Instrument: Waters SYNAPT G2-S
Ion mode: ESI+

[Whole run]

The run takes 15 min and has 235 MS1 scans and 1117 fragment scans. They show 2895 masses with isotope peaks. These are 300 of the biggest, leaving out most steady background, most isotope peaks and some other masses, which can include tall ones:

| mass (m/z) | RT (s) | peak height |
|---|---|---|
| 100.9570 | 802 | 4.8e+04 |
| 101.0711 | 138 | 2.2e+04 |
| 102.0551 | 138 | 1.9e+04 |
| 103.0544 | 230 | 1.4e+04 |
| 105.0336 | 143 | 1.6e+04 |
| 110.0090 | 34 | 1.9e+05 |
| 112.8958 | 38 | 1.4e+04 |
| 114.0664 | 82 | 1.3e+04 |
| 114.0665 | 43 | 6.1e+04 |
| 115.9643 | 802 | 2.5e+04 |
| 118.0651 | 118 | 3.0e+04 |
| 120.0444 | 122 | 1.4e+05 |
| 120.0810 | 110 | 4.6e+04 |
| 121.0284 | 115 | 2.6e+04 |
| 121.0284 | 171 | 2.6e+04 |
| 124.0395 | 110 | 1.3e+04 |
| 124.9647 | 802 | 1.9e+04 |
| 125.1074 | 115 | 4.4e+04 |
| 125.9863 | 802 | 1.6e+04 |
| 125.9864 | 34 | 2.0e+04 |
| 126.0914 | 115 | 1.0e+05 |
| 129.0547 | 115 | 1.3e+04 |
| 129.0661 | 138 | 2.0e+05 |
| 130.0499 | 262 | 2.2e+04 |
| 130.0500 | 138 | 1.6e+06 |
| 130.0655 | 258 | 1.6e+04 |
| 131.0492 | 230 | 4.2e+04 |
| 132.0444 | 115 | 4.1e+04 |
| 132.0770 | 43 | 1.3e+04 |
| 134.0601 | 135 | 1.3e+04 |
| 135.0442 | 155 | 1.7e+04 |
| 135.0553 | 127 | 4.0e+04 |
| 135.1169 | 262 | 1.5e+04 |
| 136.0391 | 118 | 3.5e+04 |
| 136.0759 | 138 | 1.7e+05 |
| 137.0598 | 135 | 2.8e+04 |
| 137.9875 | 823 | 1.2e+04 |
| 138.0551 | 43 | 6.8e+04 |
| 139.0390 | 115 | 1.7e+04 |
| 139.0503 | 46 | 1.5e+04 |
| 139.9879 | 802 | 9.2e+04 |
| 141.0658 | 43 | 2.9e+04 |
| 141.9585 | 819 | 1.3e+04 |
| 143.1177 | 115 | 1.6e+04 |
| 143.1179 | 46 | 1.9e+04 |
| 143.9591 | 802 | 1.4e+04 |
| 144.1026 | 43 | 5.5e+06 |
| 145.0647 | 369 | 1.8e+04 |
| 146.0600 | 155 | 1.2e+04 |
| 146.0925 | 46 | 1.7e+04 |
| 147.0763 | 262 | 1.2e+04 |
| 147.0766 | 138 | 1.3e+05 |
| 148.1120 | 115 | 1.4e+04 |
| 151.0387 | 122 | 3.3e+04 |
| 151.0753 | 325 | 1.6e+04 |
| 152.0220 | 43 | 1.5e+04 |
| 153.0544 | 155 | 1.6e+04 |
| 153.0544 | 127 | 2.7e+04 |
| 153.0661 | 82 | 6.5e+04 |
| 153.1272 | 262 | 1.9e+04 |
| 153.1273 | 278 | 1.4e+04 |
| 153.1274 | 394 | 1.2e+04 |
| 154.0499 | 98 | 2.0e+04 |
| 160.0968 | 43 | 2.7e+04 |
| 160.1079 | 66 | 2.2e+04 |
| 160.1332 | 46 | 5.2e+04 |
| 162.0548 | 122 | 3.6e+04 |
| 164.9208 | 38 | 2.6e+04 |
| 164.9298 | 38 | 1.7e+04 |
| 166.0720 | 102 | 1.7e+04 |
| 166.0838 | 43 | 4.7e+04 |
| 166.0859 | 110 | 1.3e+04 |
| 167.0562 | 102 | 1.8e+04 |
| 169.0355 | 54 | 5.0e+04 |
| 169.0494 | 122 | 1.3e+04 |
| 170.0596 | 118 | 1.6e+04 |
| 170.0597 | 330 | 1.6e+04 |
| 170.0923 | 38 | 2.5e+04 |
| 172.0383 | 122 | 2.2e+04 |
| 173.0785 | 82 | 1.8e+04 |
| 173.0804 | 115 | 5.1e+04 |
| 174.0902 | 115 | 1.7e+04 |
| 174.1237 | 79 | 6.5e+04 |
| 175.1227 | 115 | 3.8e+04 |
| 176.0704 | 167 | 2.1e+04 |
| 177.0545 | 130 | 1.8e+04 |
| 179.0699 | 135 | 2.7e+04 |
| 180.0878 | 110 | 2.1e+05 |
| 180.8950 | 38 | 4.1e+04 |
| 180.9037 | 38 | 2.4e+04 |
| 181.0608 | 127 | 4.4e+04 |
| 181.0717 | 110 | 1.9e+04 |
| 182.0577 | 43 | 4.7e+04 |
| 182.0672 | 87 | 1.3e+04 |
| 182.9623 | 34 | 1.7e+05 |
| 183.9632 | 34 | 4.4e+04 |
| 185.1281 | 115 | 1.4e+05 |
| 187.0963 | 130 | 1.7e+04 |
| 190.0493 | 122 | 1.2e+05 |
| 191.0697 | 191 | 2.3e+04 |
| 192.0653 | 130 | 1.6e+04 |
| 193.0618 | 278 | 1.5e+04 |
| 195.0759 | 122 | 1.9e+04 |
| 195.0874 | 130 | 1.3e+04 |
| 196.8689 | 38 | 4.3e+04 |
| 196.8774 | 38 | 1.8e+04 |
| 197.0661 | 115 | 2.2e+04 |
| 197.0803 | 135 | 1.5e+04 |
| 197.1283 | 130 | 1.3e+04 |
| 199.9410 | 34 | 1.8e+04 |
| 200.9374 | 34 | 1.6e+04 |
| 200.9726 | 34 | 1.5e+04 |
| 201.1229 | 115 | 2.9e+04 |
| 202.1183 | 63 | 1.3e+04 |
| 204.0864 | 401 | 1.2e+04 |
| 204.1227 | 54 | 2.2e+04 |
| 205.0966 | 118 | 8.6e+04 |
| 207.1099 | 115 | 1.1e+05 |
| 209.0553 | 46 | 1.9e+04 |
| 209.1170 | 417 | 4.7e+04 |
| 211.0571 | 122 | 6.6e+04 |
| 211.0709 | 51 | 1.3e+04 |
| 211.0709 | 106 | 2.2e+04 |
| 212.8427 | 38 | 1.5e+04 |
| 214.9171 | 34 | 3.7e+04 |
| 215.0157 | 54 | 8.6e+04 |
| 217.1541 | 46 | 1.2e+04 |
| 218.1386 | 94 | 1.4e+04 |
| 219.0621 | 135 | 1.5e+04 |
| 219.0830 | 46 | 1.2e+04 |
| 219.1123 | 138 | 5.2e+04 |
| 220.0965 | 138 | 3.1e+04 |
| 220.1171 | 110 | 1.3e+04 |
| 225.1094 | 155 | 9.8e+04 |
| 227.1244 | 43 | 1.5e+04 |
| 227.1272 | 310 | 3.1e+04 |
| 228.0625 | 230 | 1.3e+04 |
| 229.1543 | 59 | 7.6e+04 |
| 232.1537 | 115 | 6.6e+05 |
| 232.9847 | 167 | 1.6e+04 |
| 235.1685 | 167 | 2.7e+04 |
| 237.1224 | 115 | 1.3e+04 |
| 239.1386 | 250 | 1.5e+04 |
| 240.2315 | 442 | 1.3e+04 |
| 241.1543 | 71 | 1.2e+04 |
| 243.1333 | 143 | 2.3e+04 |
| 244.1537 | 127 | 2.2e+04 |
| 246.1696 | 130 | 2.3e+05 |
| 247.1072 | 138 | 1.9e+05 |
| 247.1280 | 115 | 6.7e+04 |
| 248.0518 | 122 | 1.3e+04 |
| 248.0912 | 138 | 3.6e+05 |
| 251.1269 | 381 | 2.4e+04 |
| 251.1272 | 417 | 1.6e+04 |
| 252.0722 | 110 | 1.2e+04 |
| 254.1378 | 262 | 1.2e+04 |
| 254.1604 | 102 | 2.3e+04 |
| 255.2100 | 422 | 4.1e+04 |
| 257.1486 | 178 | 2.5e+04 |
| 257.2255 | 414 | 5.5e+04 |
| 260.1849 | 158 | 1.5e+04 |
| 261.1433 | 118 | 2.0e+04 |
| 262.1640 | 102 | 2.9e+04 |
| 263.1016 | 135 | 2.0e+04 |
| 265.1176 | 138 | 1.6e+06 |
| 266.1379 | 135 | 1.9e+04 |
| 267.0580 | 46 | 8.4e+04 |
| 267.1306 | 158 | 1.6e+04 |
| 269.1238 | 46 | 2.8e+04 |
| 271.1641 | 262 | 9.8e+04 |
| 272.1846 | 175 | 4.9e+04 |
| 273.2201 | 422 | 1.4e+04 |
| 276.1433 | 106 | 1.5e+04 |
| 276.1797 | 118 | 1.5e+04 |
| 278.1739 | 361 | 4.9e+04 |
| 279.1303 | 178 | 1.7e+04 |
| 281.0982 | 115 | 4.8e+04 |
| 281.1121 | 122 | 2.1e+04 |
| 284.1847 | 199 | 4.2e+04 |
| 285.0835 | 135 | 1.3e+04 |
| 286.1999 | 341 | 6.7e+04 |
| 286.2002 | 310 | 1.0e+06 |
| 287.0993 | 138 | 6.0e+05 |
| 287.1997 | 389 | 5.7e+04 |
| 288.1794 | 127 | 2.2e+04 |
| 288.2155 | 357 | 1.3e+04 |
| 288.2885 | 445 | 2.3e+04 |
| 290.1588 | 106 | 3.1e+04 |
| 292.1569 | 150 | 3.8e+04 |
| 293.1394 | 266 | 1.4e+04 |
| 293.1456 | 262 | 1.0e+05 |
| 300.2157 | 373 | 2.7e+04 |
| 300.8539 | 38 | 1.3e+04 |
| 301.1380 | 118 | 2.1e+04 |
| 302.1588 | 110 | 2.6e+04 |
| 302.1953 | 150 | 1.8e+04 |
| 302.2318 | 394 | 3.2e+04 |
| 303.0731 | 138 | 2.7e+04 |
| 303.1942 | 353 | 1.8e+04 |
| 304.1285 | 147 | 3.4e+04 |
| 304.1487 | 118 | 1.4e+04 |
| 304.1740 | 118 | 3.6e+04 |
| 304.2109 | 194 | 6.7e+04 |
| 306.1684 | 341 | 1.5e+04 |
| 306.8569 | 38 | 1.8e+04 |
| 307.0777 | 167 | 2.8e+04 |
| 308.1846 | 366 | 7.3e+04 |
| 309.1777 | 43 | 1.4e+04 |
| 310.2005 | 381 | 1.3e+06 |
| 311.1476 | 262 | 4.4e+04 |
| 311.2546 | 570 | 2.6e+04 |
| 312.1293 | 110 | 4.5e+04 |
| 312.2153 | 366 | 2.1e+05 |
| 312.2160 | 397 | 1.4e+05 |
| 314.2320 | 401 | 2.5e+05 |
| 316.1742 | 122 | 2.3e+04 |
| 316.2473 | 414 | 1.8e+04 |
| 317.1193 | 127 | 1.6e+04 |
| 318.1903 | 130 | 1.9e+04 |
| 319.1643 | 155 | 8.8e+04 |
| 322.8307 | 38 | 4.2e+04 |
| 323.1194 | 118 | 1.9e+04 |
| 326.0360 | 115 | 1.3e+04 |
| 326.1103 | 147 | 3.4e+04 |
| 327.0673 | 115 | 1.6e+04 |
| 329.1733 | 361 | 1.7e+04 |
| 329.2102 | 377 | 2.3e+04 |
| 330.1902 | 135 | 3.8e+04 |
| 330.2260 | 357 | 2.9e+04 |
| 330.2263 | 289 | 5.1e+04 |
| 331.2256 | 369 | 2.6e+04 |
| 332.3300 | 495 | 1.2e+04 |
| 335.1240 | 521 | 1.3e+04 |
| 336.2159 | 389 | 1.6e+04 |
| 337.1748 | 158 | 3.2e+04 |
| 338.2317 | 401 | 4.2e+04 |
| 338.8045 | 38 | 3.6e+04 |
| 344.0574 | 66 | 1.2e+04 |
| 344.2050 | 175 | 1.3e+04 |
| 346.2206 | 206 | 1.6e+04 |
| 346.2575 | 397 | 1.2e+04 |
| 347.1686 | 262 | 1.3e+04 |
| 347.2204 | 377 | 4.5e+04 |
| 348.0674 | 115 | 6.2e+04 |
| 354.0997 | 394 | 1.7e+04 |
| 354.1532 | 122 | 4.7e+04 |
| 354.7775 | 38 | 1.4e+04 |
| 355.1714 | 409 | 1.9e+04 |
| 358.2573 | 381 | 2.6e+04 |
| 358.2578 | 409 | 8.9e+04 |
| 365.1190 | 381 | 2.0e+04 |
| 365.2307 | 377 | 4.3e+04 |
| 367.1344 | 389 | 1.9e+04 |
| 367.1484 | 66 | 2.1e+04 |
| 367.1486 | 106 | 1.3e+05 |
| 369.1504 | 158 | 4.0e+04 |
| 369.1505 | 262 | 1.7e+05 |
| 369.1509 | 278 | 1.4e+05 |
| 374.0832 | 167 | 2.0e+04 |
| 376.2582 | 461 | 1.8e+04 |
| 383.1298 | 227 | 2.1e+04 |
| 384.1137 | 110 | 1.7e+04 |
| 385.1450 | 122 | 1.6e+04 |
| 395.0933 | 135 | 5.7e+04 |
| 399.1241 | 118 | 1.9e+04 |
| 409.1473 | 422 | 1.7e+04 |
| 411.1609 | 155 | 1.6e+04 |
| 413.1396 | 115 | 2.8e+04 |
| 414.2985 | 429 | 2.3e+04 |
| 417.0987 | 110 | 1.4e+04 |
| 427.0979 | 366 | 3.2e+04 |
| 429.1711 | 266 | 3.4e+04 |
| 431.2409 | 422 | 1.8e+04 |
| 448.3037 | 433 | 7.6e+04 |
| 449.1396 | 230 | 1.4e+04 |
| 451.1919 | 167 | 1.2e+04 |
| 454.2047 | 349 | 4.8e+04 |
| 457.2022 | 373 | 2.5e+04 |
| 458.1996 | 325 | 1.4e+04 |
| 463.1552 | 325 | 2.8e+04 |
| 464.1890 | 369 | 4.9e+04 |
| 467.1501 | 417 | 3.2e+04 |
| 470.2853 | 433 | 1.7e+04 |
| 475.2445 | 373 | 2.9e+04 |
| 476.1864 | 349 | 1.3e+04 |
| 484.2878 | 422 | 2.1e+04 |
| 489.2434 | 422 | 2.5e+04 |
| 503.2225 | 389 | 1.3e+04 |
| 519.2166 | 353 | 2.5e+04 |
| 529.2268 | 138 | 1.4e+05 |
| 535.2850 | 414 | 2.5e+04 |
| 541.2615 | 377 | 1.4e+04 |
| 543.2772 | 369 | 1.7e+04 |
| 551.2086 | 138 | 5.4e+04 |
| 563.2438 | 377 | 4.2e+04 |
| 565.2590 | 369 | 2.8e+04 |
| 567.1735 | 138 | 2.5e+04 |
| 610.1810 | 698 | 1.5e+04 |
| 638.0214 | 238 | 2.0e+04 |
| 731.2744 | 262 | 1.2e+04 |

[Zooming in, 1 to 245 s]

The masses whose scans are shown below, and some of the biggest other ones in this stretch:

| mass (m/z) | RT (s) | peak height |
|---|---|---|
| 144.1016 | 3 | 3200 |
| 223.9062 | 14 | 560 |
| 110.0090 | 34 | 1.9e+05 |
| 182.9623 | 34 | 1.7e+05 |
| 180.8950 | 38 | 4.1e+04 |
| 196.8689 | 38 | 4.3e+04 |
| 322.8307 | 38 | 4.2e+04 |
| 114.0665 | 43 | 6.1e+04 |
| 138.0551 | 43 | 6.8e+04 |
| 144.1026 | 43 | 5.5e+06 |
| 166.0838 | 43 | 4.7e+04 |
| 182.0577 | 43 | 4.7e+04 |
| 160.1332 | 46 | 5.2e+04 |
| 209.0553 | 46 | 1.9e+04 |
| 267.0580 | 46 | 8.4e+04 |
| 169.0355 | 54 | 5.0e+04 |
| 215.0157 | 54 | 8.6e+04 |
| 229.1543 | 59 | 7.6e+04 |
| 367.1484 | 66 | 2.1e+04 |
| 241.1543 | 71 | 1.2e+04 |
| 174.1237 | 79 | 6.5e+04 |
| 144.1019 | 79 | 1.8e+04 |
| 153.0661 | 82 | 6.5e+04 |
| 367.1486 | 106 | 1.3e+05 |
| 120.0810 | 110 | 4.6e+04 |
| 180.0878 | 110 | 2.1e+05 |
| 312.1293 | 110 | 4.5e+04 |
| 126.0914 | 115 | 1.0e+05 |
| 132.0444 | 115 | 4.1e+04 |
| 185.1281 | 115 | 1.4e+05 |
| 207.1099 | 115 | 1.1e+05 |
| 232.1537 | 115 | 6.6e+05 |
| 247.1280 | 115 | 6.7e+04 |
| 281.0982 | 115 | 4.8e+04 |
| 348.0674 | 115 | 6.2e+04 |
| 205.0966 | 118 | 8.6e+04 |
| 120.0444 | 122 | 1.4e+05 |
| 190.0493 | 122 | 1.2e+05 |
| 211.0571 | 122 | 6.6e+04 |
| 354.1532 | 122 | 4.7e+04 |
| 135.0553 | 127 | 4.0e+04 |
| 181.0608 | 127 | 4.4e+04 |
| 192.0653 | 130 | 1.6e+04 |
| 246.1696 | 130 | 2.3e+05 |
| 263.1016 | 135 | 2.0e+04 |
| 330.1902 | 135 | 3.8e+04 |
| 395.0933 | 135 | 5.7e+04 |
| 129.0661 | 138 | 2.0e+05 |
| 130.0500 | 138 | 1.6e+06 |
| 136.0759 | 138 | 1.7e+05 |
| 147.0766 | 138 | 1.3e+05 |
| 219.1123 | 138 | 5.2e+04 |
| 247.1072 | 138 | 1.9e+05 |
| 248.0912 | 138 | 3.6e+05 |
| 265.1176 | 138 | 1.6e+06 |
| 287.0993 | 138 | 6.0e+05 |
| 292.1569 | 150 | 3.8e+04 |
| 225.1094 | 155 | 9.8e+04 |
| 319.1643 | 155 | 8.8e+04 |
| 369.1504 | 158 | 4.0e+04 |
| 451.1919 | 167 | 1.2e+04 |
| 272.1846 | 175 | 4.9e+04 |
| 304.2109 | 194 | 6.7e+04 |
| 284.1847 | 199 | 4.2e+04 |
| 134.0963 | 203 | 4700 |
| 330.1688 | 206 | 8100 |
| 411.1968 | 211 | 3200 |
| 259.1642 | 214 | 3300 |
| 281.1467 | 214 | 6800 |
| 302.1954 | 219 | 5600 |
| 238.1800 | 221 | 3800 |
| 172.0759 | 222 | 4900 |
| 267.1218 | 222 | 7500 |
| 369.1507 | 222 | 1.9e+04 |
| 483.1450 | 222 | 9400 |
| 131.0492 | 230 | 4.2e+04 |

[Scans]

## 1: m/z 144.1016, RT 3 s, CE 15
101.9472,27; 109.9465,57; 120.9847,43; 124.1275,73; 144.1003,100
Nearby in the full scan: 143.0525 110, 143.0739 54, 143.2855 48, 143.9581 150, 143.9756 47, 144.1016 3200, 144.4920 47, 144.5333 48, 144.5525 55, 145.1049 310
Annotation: Best ion formula, uncertain: C7H14NO2+. Much of the strong signal is not assigned to this ion.

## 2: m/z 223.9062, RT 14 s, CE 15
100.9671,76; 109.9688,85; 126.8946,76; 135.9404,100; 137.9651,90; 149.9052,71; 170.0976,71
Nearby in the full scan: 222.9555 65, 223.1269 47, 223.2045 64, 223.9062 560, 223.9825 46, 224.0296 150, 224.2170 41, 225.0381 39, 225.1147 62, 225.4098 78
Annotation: Likely inorganic or metal-containing ion. This scan alone may not settle the call.

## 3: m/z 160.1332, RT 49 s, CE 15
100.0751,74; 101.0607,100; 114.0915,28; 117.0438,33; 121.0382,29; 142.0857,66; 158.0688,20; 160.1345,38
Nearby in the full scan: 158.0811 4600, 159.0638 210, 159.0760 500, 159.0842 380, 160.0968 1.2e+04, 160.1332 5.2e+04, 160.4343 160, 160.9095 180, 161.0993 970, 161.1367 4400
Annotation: The ion is C8H18NO2+.
Peak formulas, by exact mass:
100.0751 C5H10NO+
101.0607 C5H9O2+
114.0915 C6H12NO+
160.1345 C8H18NO2+ (precursor)

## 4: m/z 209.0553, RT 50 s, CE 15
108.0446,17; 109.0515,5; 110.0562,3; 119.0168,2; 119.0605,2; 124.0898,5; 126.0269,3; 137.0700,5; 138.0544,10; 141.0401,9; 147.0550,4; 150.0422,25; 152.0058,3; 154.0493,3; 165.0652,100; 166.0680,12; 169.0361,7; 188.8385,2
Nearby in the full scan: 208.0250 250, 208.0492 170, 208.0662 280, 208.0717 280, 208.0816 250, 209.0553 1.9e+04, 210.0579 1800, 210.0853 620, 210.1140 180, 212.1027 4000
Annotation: Likely formula C9H8N2O4 ([M+H]+, ion C9H9N2O4+).
Peak formulas, by exact mass:
108.0446 C6H6NO+
137.0700 C7H9N2O+
138.0544 C7H8NO2+
147.0550 C8H7N2O+
165.0652 C8H9N2O2+

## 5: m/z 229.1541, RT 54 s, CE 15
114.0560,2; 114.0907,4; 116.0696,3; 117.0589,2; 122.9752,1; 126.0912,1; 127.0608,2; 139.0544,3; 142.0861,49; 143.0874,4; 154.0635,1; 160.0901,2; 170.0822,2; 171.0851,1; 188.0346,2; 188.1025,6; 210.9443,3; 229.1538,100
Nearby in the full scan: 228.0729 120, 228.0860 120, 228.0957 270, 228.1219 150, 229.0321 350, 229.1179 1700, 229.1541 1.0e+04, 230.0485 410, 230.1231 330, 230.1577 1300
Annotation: Tentatively Tmap, CC(C(=O)N1CCCC1C(=O)[O-])[N+](C)(C)C (C11H21N2O3, [M]+). This scan alone may not settle the call.
Peak formulas, by exact mass:
114.0907 C6H12NO+
116.0696 C5H10NO2+
142.0861 C7H12NO2+
229.1538 C11H21N2O3+ (precursor)
Chance of each structure for C11H20N2O3 [M]+:
Tmap, CC(C(=O)N1CCCC1C(=O)[O-])[N+](C)(C)C: 0.63
none of these: 0.37

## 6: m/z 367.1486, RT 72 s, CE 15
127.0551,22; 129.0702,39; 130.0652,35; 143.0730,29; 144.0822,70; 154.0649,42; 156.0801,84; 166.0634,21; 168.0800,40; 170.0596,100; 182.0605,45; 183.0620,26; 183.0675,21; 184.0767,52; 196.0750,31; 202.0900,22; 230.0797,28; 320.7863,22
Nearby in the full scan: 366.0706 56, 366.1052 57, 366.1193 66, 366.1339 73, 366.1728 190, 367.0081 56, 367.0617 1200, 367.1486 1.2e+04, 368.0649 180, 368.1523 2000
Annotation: Possibly a dimer of the ion at 184.0767. By mass alone: 130.0652 C9H8N+, 129.0702 C10H9+, 127.0551 C10H7+. Candidate ion formulas, none certain: C17H23N2O7+ 0.17. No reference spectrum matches.

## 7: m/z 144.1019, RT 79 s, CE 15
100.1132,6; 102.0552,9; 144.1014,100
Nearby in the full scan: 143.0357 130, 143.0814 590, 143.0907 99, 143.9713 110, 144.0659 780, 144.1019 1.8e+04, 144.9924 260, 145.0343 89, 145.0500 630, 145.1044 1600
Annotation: The ion is C7H14NO2+. This scan alone may not settle the call.
Peak formulas, by exact mass:
100.1132 C6H14N+
102.0552 C4H8NO2+
144.1014 C7H14NO2+ (precursor)

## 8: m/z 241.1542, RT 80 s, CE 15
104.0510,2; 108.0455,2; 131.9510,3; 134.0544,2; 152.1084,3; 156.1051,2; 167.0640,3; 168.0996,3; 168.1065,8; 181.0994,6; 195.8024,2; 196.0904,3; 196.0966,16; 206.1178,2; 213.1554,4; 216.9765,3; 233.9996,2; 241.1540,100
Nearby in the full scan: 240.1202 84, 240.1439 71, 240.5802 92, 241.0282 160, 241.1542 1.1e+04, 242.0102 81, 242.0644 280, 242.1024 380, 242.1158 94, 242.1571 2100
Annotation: Best ion formula, uncertain: C12H21N2O3+. This scan alone may not settle the call.

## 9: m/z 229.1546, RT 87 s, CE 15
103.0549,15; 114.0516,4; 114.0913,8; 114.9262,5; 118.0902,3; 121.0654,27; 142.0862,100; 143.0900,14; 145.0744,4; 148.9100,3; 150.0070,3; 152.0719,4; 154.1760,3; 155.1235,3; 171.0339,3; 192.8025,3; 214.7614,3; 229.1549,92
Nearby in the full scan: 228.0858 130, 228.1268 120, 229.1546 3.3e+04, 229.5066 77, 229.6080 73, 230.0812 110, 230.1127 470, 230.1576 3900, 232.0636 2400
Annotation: Tentatively Tmap, CC(C(=O)N1CCCC1C(=O)[O-])[N+](C)(C)C (C11H21N2O3, [M]+). This scan alone may not settle the call.
Peak formulas, by exact mass:
103.0549 C8H7+
114.0913 C6H12NO+
121.0654 C8H9O+
142.0862 C7H12NO2+
152.0719 C8H10NO2+
229.1549 C11H21N2O3+ (precursor)
Chance of each structure for C11H20N2O3 [M]+:
Tmap, CC(C(=O)N1CCCC1C(=O)[O-])[N+](C)(C)C: 0.63
none of these: 0.37

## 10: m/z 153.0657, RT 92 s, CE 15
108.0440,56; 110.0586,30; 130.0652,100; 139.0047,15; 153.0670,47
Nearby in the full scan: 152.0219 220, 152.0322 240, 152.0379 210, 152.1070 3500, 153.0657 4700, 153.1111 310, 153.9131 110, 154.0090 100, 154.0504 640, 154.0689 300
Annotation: Likely formula C7H8N2O2 ([M+H]+, ion C7H9N2O2+).

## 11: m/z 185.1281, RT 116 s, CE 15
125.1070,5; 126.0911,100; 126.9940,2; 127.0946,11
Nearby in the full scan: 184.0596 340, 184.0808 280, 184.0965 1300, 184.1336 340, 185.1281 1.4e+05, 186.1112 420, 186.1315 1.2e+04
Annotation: The ion is C9H17N2O2+.
Peak formulas, by exact mass:
125.1070 C7H13N2+
126.0911 C7H12NO+
Chance of each structure for C9H16N2O2 [M+H]+:
N-[3-(2-oxopyrrolidin-1-yl)propyl]acetamide, CC(=O)NCCCN1CCCC1=O: 0.46
none of these: 0.54

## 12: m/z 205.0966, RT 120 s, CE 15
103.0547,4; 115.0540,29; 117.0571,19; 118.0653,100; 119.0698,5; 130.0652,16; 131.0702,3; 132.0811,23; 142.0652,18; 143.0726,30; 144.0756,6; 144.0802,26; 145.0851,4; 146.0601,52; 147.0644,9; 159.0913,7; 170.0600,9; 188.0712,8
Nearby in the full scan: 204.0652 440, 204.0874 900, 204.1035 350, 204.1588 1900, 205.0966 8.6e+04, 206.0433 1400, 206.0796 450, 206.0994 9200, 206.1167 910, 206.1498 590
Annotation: Level 3: C11H12N2O2 | [M+H]+ | Tryptophan or isomer | NC(Cc1c[nH]c2ccccc12)C(=O)O. Class: Organoheterocyclic compounds > Indoles and derivatives.
Peak formulas, by exact mass:
115.0540 C9H7+
118.0653 C8H8N+
130.0652 C9H8N+
132.0811 C9H10N+
142.0652 C10H8N+
144.0802 C10H10N+
146.0601 C9H8NO+
159.0913 C10H11N2+
170.0600 C11H8NO+
188.0712 C11H10NO2+

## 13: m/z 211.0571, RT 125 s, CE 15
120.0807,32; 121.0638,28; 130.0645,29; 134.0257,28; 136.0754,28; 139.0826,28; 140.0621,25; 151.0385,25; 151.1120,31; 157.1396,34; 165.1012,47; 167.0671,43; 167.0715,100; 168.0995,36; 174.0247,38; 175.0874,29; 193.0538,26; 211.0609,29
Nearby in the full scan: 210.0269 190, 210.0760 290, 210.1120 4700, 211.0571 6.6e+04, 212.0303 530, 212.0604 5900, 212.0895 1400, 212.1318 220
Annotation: Precursor loses CO2 to 167.0671. No confident formula. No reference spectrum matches.

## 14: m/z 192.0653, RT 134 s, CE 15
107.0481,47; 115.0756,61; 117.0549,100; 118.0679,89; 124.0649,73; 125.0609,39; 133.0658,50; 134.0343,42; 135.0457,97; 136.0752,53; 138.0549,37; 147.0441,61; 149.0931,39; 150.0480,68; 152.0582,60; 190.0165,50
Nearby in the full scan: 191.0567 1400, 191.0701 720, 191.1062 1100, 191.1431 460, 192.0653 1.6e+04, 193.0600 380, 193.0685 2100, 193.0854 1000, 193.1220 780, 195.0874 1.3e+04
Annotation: Best ion formula, uncertain: C10H10NO3+. This scan alone may not settle the call. Much of the strong signal is not assigned to this ion.

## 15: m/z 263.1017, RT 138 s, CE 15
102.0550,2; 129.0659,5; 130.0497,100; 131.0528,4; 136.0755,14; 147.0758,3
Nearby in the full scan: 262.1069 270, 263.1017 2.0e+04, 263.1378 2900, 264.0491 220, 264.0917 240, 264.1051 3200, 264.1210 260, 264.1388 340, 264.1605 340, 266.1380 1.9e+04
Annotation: The ion is C13H15N2O4+. Likely class: Carboxylic acids and derivatives.
Peak formulas, by exact mass:
129.0659 C5H9N2O2+
130.0497 C5H8NO3+
136.0755 C8H10NO+

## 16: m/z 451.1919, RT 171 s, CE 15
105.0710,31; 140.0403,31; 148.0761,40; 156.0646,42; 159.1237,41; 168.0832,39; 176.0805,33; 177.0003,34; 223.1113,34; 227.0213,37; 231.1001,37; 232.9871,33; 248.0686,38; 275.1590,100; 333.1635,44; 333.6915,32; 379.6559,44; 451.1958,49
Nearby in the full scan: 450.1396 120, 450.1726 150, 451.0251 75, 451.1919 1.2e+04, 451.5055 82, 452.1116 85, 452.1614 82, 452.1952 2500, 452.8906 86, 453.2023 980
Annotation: The ion is C21H32NaO9+. Another ion of the same compound would help confirm this.

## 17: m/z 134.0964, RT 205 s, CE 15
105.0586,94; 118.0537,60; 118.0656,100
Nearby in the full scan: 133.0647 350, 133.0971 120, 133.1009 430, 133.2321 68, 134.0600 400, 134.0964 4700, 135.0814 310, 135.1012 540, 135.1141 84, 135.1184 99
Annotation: The ion is C9H12N+. Possibly formed in the source.
Peak formulas, by exact mass:
118.0656 C8H8N+

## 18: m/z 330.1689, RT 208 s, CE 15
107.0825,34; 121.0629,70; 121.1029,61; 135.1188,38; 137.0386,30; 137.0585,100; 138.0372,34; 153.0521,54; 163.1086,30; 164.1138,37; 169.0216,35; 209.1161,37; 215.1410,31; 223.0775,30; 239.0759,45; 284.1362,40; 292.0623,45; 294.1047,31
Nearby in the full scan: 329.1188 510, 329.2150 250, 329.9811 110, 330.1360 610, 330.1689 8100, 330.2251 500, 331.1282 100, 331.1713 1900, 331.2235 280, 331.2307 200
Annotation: Best ion formula, uncertain: C19H24NO4+. This scan alone may not settle the call. Much of the strong signal is not assigned to this ion.

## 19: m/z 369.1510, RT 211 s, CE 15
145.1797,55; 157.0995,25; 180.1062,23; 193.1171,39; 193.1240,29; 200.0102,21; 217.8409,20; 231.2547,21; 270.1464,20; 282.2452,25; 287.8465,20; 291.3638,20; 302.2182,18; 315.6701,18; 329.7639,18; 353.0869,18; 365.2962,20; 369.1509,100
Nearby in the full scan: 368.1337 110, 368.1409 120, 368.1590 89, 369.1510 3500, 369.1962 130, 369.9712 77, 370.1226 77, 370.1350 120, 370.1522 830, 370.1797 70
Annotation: Best ion formula, uncertain: C16H26NaO8+. This scan alone may not settle the call. Much of the strong signal is not assigned to this ion.

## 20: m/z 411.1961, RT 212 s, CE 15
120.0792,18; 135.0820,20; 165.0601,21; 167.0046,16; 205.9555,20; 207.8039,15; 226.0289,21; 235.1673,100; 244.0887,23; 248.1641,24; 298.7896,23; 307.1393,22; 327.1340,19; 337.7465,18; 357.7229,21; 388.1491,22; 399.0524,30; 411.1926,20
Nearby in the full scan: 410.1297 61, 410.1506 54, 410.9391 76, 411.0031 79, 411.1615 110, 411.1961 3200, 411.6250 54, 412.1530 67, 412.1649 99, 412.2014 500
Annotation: No confident formula. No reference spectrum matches.

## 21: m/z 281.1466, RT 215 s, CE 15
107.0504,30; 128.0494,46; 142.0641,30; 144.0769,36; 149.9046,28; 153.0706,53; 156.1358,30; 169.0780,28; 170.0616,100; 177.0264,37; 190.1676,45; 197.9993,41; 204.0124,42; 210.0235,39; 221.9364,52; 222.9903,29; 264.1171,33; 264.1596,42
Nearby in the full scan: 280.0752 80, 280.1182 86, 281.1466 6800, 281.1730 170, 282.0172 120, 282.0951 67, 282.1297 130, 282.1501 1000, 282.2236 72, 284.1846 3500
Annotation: Best ion formula, uncertain: C12H22N2NaO4+. Another ion of the same compound would help confirm this. Much of the strong signal is not assigned to this ion.

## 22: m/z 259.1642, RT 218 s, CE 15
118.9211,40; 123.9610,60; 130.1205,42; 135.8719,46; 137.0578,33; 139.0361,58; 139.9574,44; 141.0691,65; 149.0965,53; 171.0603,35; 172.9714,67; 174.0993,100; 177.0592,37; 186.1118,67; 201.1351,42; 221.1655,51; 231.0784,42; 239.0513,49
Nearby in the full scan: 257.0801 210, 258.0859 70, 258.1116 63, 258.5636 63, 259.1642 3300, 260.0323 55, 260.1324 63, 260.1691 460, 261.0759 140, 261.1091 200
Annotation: Best ion formula, uncertain: C12H23N2O4+. This scan alone may not settle the call. Much of the strong signal is not assigned to this ion.

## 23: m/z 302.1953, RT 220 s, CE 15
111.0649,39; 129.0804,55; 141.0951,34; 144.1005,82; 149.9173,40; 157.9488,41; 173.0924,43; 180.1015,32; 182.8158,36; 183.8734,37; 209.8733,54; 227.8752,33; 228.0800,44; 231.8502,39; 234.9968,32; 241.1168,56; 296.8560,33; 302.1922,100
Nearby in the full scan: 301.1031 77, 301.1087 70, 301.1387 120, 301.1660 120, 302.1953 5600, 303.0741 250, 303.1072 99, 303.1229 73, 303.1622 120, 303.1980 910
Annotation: Best ion formula, uncertain: C15H28NO5+. Another ion of the same compound would help confirm this. Much of the strong signal is not assigned to this ion.

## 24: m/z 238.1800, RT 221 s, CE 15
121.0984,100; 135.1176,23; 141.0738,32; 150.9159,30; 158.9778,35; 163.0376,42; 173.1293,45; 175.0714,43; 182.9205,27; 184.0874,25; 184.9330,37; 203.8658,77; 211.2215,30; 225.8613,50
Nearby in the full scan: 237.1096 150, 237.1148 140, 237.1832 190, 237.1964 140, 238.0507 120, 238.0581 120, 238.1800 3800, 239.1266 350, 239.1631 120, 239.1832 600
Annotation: Best ion formula, uncertain: C14H24NO2+. This scan alone may not settle the call. Much of the strong signal is not assigned to this ion.

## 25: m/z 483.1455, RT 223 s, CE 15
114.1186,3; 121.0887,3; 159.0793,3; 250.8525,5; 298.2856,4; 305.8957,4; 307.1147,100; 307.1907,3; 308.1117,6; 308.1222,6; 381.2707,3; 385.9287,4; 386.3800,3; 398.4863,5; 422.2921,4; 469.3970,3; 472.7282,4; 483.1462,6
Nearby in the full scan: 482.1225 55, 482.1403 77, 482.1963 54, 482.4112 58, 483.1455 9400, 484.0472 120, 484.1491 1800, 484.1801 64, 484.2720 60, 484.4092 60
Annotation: Best ion formula, uncertain: C20H28NaO12+. This scan alone may not settle the call.
Peak formulas, by exact mass:
307.1147 C14H20NaO6+
483.1462 C20H28NaO12+ (precursor)

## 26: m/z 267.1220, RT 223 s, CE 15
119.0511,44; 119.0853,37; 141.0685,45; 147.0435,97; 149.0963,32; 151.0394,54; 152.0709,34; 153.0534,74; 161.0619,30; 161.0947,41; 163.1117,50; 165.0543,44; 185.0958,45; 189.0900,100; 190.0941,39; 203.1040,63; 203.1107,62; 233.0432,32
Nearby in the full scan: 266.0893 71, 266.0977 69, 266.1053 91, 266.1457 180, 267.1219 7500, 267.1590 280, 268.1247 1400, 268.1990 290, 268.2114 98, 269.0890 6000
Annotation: The ion is C14H19O5+.

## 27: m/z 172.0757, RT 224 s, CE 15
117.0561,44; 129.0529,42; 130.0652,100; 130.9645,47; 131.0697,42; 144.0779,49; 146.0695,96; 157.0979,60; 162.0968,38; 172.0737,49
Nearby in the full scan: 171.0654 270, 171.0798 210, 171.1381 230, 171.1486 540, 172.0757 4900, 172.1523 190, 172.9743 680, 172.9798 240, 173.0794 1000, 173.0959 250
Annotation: The ion is C11H10NO+. This scan alone may not settle the call. Much of the strong signal is not assigned to this ion.

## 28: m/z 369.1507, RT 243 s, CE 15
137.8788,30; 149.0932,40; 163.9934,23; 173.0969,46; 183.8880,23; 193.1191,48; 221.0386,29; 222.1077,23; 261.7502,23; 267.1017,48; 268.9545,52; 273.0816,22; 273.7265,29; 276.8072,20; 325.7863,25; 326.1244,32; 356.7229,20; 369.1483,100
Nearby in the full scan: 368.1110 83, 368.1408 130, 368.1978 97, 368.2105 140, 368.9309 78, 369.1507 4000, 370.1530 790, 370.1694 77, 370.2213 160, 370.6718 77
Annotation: Precursor loses C6H8O6 to 193.1191. No confident formula. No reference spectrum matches.

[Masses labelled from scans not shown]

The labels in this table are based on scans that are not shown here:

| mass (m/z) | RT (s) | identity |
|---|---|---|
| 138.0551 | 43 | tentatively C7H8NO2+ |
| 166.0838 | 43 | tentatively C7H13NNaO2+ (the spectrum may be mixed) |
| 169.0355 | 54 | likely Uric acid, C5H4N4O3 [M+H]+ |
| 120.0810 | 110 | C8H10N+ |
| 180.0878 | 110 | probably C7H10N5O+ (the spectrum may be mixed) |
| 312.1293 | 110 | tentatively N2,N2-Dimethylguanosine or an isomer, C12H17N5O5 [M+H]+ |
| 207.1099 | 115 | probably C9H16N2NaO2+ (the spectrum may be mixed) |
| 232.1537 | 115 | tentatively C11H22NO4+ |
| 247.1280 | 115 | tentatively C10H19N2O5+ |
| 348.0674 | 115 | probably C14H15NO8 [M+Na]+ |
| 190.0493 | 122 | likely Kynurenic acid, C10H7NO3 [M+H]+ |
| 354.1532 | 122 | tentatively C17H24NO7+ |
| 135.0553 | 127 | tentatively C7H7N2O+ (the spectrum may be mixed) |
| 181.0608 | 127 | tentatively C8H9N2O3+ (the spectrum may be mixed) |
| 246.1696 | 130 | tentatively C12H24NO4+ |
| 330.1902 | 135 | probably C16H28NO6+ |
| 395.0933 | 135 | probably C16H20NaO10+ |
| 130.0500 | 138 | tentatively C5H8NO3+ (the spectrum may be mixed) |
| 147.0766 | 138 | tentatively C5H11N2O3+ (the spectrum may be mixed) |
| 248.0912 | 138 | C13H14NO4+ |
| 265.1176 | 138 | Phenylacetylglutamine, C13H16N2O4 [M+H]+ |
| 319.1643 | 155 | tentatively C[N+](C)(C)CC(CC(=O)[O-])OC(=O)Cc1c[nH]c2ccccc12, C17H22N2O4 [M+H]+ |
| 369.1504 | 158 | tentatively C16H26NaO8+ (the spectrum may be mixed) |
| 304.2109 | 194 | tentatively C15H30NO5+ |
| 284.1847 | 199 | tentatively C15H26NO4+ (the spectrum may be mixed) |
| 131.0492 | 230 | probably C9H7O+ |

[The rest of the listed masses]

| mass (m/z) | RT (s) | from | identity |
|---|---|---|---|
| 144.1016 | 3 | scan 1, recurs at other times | tentatively C7H14NO2+ (the spectrum may be mixed) (perhaps background, or a peak's tail) |
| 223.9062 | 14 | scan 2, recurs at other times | probably an inorganic or metal-containing ion (perhaps background, or a peak's tail) |
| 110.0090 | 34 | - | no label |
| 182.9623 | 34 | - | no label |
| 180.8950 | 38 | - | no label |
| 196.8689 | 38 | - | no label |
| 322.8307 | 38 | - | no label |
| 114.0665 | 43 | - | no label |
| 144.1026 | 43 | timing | probably [M+H]+ of the molecule that gives 166.0838 (tentatively C7H13NO2) |
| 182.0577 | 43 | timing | probably [M+K]+ of the molecule that gives 166.0838 (tentatively C7H13NO2) |
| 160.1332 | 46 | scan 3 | C8H18NO2+ |
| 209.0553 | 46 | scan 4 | probably C9H8N2O4 [M+H]+ |
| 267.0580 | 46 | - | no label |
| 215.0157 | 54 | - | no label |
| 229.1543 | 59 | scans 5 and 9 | tentatively Tmap, C11H21N2O3 [M]+ |
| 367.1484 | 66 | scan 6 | no label |
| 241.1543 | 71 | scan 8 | tentatively C12H21N2O3+ |
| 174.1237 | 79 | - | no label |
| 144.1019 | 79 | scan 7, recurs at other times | probably C7H14NO2+ (perhaps background, or a peak's tail) |
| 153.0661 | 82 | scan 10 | probably C7H8N2O2 [M+H]+ |
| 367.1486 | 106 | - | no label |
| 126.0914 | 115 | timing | probably an in-source fragment of the molecule that gives 185.1281 (C9H17N2O2+) |
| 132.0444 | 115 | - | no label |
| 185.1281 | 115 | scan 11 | C9H17N2O2+ |
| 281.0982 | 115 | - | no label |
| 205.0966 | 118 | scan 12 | tentatively Tryptophan or an isomer, C11H12N2O2 [M+H]+ |
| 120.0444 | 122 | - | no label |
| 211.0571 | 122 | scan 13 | no label |
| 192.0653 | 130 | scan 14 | tentatively C10H10NO3+ (the spectrum may be mixed) |
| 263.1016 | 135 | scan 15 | C13H15N2O4+ |
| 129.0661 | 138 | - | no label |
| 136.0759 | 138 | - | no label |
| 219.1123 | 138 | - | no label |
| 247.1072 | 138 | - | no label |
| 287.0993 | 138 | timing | probably [M+Na]+ of the molecule that gives 265.1176 (Phenylacetylglutamine) |
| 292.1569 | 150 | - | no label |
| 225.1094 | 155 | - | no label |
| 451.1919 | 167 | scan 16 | probably C21H32NaO9+ |
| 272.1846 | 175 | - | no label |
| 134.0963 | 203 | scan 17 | C9H12N+ |
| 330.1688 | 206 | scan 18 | tentatively C19H24NO4+ (the spectrum may be mixed) |
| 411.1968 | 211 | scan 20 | no label |
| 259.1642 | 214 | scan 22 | tentatively C12H23N2O4+ (the spectrum may be mixed) |
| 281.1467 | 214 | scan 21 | tentatively C12H22N2NaO4+ (the spectrum may be mixed) |
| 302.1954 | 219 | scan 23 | tentatively C15H28NO5+ (the spectrum may be mixed) |
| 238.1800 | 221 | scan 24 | tentatively C14H24NO2+ (the spectrum may be mixed) |
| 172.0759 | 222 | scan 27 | probably C11H10NO+ (the spectrum may be mixed) |
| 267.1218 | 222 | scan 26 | probably C14H19O5+ |
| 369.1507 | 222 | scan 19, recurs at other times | tentatively C16H26NaO8+ (the spectrum may be mixed) (perhaps background, or a peak's tail) |
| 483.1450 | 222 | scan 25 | tentatively C20H28NaO12+ |

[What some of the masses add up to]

- At 43 s, 3 masses probably come from one molecule, C7H13NO2: 166.0838 [M+Na]+, 144.1026 [M+H]+ and 182.0577 [M+K]+.
- At 138 s, 2 masses probably come from one molecule, Phenylacetylglutamine (C13H16N2O4): 265.1176 [M+H]+ and 287.0993 [M+Na]+.